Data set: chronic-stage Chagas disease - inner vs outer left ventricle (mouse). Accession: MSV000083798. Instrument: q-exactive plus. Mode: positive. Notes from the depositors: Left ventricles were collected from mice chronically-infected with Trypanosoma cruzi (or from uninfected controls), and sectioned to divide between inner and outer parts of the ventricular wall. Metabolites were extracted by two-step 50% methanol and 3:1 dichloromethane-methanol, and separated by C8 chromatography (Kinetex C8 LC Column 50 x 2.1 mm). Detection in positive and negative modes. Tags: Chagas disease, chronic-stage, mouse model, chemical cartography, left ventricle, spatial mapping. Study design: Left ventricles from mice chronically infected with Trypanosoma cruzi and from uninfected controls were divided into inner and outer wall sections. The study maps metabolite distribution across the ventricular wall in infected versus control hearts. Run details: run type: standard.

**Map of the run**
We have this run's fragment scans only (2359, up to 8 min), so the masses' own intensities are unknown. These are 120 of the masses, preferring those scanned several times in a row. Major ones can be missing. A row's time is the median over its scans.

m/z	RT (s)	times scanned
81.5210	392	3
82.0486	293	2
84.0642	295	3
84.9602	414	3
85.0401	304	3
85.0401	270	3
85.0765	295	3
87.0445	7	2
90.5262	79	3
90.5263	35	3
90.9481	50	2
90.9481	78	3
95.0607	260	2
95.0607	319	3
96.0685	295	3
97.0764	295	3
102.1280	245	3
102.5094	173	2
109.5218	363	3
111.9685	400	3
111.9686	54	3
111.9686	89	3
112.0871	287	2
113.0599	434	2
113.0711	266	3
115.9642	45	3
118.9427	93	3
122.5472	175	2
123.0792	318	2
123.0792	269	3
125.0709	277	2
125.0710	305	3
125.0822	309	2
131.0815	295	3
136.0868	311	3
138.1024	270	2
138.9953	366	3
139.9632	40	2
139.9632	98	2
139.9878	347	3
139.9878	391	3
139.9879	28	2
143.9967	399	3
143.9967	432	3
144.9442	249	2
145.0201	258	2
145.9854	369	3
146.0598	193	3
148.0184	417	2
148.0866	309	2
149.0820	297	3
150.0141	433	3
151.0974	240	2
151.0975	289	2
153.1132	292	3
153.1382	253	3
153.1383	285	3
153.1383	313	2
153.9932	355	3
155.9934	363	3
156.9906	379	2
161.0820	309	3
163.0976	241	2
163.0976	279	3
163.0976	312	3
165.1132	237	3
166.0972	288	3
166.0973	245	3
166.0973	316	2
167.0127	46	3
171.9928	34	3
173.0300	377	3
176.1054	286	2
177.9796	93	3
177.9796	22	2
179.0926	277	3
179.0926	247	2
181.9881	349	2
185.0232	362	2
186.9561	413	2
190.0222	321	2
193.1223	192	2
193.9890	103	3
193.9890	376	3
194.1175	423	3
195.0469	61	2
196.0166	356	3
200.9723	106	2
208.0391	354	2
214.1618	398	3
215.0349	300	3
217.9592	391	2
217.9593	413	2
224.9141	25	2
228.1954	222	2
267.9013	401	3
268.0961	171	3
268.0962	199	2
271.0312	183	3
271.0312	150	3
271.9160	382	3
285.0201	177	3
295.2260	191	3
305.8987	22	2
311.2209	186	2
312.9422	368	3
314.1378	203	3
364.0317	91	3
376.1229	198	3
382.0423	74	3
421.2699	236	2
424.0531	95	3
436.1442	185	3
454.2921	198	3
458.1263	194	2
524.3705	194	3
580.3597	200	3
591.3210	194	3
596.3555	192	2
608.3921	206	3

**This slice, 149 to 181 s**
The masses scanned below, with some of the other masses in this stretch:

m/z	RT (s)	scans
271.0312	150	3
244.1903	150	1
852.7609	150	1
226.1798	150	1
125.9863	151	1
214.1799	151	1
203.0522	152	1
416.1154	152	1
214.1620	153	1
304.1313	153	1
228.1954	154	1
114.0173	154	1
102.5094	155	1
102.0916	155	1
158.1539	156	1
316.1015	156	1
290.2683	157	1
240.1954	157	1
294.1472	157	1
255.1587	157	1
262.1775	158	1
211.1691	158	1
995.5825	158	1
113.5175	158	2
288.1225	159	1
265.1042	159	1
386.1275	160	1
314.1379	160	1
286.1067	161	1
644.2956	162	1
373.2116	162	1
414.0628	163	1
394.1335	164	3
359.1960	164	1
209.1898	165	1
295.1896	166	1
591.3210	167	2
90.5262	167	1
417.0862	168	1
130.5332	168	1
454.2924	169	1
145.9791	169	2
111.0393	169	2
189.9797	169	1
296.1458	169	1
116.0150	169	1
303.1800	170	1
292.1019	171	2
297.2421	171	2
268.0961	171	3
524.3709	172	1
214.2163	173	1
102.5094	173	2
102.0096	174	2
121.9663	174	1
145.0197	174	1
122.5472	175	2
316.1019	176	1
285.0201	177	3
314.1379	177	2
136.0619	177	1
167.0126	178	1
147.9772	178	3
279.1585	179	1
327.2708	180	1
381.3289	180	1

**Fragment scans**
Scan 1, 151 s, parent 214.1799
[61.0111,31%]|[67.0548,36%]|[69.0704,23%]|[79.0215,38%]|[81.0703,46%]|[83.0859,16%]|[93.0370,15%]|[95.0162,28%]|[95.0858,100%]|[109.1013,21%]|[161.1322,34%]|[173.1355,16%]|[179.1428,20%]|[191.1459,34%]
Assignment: Ion formula C12H24NO2+; adduct and structure open. Confidence 0.98.

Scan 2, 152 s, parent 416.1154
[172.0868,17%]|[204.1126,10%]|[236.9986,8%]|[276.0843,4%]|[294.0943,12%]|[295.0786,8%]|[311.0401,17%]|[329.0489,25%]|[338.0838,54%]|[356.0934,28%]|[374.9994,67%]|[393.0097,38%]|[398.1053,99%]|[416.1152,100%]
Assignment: Neutral losses: H2O to 398.1053. Tentatively CC(=O)NC1C(O)CC(O)(C(=O)O)OC1C(OC(C)=O)C(O)COC(C)=O or a related isomer (C15H23NO11, [M+Na]+). This ion alone may not settle the call. Confidence 0.51.

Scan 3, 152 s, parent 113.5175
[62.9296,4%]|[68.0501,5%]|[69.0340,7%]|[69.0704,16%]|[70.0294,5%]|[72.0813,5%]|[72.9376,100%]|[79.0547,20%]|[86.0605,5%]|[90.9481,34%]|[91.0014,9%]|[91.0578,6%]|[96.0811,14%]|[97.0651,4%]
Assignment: Not annotated.

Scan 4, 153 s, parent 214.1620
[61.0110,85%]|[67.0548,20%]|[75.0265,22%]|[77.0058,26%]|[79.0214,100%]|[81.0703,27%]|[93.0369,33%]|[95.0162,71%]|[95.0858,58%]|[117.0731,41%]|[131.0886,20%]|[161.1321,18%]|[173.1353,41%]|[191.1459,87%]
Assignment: Tentative composition C12H24NS+. This spectrum alone may not be enough to confirm it.

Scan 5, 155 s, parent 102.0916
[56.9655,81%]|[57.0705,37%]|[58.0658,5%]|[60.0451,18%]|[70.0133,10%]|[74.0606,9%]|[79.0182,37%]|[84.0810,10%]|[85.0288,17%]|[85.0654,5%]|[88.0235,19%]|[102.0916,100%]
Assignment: Neutral losses: H2O to 84.0810, C2H4 to 74.0606, C3H6 to 60.0451, CH3NO to 57.0705. Tentative composition C5H12NO+.

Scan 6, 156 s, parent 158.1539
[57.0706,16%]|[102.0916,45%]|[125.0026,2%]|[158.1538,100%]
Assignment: C9H20NO+; most likely C9H19NO as [M+H]+. No structure assigned. Confidence 0.96.

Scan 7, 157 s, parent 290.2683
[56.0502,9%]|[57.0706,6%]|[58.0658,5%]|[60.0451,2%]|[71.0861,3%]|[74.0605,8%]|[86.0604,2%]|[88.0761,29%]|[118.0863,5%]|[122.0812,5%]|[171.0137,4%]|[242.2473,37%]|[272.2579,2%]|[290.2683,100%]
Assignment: Assigned ions: 242.2473 C15H32NO+, 88.0761 C4H10NO+. Ion formula C16H36NO3+; adduct and structure open. Confidence 0.99. Likely class: Organonitrogen compounds.

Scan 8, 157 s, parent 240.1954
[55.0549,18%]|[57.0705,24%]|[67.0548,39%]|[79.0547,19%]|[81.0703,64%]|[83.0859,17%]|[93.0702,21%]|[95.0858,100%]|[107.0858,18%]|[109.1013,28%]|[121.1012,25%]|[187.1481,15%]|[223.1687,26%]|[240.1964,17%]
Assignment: Ion formula C14H26NO2+; adduct and structure open. Confidence 1.00.

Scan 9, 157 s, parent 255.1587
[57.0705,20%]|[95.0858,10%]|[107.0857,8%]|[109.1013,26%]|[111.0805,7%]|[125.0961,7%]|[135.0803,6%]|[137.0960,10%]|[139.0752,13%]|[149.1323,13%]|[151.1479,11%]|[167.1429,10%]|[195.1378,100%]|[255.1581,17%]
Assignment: Ion formula C14H23O4+; adduct and structure open. Confidence 0.99.

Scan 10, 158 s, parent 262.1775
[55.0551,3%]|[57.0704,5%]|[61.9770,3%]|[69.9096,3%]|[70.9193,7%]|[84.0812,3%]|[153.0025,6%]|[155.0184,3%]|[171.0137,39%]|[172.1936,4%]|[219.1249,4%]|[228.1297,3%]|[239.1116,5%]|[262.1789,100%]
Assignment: Ion formula C14H25NNaO2+; adduct and structure open. This ion alone may not settle the call.

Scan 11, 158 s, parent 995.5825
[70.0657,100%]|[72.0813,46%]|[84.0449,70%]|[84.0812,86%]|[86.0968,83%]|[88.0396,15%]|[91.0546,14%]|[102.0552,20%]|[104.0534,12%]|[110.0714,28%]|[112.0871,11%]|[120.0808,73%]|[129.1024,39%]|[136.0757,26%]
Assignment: Small ions: 120.0808 C8H10N+, 86.0968 C5H12N+, 84.0812 C5H10N+, 84.0449 C4H6NO+, 70.0657 C4H8N+.

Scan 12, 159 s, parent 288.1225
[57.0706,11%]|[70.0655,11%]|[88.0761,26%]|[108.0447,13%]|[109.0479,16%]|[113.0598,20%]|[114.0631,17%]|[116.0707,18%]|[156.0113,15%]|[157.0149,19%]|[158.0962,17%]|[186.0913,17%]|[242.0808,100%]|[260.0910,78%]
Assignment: C16H18NO4+; most likely C16H17NO4 as [M+H]+. No structure assigned. Confidence 0.92.

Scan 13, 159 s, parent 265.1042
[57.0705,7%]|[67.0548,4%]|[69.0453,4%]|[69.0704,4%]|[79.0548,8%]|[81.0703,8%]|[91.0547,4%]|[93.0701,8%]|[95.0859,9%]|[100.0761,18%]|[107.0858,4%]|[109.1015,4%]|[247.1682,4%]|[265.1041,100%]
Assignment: Small ions: 100.0761 C5H10NO+, 95.0859 C7H11+, 93.0701 C7H9+, 81.0703 C6H9+, 79.0548 C6H7+. Candidate ion formulas, none certain: C10H13N6O3+, score 0.26.

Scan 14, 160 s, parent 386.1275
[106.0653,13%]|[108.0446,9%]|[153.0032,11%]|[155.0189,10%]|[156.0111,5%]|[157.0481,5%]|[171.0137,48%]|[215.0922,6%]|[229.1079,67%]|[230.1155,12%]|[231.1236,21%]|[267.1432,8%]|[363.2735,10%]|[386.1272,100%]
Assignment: C18H20N5O3S+; most likely C18H19N5O3S as [M+H]+. No structure assigned. Confidence 0.96.

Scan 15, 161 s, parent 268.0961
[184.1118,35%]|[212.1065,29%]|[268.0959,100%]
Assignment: Ion formula C16H14NO3+; adduct and structure open. Confidence 0.96.

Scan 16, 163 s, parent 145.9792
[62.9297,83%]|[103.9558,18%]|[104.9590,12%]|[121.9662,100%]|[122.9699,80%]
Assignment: Likely inorganic or metal-containing ion. Confidence 0.80.

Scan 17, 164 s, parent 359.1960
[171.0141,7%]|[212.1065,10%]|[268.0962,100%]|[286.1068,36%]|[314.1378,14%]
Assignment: Tentative composition C20H27N2O4+. Some main peaks are unassigned, so the spectrum may be mixed.

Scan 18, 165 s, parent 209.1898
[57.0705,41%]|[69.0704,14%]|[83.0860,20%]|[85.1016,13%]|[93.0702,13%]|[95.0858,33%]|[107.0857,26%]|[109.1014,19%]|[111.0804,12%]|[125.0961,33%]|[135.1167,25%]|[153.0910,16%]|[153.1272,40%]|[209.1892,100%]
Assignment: Ion formula C14H25O+; adduct and structure open. Confidence 1.00.

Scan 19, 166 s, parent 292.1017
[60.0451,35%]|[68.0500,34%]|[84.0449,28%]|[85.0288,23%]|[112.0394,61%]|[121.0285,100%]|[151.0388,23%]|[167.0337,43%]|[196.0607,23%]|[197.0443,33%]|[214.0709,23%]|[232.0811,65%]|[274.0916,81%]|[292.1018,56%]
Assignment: Ion formula C11H18NO8+; adduct and structure open. Confidence 1.00. Likely class: Organooxygen compounds.

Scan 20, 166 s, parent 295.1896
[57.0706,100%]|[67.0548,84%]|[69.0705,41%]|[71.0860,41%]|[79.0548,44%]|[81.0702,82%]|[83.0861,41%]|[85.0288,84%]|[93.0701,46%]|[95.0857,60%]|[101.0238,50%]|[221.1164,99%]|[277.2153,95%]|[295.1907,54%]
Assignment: Ion formula C17H27O4+; adduct and structure open. Confidence 1.00.

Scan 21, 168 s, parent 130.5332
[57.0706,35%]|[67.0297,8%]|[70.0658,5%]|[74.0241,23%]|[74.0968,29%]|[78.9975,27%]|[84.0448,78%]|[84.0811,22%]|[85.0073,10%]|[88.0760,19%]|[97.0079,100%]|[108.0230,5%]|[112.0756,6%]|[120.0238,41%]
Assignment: No confident match or formula.

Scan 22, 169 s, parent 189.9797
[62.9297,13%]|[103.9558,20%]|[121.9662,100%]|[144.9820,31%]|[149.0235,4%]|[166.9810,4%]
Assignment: Likely inorganic or metal-containing ion. Confidence 0.80.

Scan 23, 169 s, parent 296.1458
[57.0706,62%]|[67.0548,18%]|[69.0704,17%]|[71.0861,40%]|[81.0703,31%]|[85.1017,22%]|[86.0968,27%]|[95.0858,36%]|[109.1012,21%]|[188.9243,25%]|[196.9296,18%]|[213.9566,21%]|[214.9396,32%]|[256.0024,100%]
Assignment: Small ions: 95.0858 C7H11+, 86.0968 C5H12N+, 85.1017 C6H13+, 81.0703 C6H9+, 71.0861 C5H11+.

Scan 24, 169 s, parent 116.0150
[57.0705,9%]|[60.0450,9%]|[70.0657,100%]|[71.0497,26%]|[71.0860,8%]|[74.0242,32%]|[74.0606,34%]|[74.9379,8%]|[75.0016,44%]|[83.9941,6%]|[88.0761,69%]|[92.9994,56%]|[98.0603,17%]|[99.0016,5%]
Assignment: No confident match or formula.

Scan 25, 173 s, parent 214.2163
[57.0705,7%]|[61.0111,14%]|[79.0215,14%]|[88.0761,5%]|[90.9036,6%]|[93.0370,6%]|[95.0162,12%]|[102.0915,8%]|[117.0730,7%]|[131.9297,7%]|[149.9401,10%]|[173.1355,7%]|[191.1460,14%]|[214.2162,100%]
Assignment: Tentative composition C13H28NO+. This spectrum alone may not be enough to confirm it.

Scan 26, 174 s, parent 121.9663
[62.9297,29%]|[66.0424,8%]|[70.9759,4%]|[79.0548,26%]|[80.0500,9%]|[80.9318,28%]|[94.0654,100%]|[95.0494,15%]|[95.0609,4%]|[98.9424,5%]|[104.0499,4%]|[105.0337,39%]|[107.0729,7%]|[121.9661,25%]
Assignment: Unknown.

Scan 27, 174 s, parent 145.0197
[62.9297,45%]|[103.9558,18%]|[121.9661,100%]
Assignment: Likely inorganic or metal-containing ion. Confidence 0.80.

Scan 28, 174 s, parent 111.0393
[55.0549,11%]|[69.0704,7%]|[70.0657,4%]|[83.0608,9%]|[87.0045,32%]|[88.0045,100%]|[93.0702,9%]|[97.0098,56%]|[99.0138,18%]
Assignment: Unknown.

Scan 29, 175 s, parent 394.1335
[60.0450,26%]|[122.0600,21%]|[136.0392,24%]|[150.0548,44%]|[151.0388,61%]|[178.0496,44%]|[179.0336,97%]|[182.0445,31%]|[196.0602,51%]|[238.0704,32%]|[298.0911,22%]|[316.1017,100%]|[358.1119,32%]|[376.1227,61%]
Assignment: Peaks explained: 196.0602 C9H10NO4+, 182.0445 C8H8NO4+, 179.0336 C9H7O4+, 178.0496 C9H8NO3+, 151.0388 C8H7O3+, 150.0548 C8H8NO2+. Ion formula C15H24NO11+; adduct and structure open. Confidence 1.00.

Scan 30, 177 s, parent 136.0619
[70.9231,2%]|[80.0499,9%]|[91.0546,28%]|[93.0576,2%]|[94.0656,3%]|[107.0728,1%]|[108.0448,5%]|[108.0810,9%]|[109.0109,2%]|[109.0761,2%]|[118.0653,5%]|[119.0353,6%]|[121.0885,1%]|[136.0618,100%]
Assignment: Neutral losses: NH3 to 119.0353. Ion formula C5H6N5+; adduct and structure open.

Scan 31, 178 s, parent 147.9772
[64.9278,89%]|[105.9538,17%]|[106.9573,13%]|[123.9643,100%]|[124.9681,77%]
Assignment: Likely inorganic or metal-containing ion. Confidence 0.80.

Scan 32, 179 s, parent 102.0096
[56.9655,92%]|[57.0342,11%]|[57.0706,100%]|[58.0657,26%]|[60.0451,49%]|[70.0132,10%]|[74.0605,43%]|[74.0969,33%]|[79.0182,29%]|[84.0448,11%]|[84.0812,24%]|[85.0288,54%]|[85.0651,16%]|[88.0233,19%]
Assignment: Small ions: 79.0182 C5H3O+.

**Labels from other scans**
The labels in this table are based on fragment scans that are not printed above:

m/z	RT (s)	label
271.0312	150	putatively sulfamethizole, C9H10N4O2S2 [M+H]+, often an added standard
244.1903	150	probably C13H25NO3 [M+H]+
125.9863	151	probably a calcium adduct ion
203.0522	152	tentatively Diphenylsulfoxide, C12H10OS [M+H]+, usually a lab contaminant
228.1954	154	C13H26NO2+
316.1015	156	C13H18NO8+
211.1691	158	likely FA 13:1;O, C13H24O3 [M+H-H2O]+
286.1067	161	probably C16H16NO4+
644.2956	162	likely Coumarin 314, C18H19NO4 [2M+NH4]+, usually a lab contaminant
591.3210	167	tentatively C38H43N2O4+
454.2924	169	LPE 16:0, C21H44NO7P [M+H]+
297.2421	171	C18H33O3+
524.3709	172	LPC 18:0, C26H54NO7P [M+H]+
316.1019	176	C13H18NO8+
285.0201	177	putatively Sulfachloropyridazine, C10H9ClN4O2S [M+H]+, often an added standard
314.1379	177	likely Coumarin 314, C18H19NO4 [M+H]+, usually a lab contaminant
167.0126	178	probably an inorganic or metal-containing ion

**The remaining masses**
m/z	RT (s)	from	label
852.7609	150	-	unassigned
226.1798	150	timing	probably [M+H-H2O]+ of the molecule that gives 244.1903 (C13H25NO3)
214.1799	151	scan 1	C12H24NO2+
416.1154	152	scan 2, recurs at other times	tentatively CC(=O)NC1C(O)CC(O)(C(=O)O)OC1C(OC(C)=O)C(O)COC(C)=O or an isomer, C15H23NO11 [M+Na]+ (perhaps background, or a peak's tail)
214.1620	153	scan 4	tentatively C12H24NS+
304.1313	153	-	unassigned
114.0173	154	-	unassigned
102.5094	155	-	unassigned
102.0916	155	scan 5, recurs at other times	tentatively C5H12NO+ (perhaps background, or a peak's tail)
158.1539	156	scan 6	probably C9H19NO [M+H]+
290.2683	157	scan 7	C16H36NO3+
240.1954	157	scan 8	C14H26NO2+
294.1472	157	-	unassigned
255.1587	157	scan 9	C14H23O4+
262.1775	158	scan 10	probably C14H25NNaO2+
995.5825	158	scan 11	unassigned
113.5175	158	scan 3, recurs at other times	unassigned (perhaps background, or a peak's tail)
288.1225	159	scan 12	probably C16H17NO4 [M+H]+
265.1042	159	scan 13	unassigned
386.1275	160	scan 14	probably C18H19N5O3S [M+H]+
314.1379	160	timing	probably [M+H]+ of the molecule that gives 644.2956 (likely Coumarin 314), usually a lab contaminant
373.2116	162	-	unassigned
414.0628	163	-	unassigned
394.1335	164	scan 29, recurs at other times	C15H24NO11+ (perhaps background, or a peak's tail)
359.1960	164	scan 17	tentatively C20H27N2O4+ (the spectrum may be mixed)
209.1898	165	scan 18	C14H25O+
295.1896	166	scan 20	C17H27O4+
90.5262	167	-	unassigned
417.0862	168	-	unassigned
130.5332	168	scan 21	unassigned
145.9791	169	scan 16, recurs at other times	probably an inorganic or metal-containing ion (perhaps background, or a peak's tail)
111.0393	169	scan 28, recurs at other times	unassigned (perhaps background, or a peak's tail)
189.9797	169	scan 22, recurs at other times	probably an inorganic or metal-containing ion (perhaps background, or a peak's tail)
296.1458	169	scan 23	unassigned
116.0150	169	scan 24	unassigned
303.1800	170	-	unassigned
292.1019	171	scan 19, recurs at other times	C11H18NO8+ (perhaps background, or a peak's tail)
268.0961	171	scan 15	C16H14NO3+
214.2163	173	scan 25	tentatively C13H28NO+
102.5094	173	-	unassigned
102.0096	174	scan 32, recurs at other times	unassigned (perhaps background, or a peak's tail)
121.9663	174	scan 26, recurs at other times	unassigned (perhaps background, or a peak's tail)
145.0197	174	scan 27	probably an inorganic or metal-containing ion
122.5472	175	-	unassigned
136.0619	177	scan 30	probably C5H6N5+
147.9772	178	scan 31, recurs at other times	probably an inorganic or metal-containing ion (perhaps background, or a peak's tail)
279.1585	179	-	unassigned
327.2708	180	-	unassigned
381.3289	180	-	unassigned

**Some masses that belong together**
- At 150 s, 2 masses probably come from one molecule, C13H25NO3: 244.1903 [M+H]+ and 226.1798 [M+H-H2O]+.
- At 162 s, 2 masses probably come from one molecule, likely Coumarin 314 (C18H19NO4), usually a lab contaminant: 644.2956 [2M+NH4]+ and 314.1379 [M+H]+.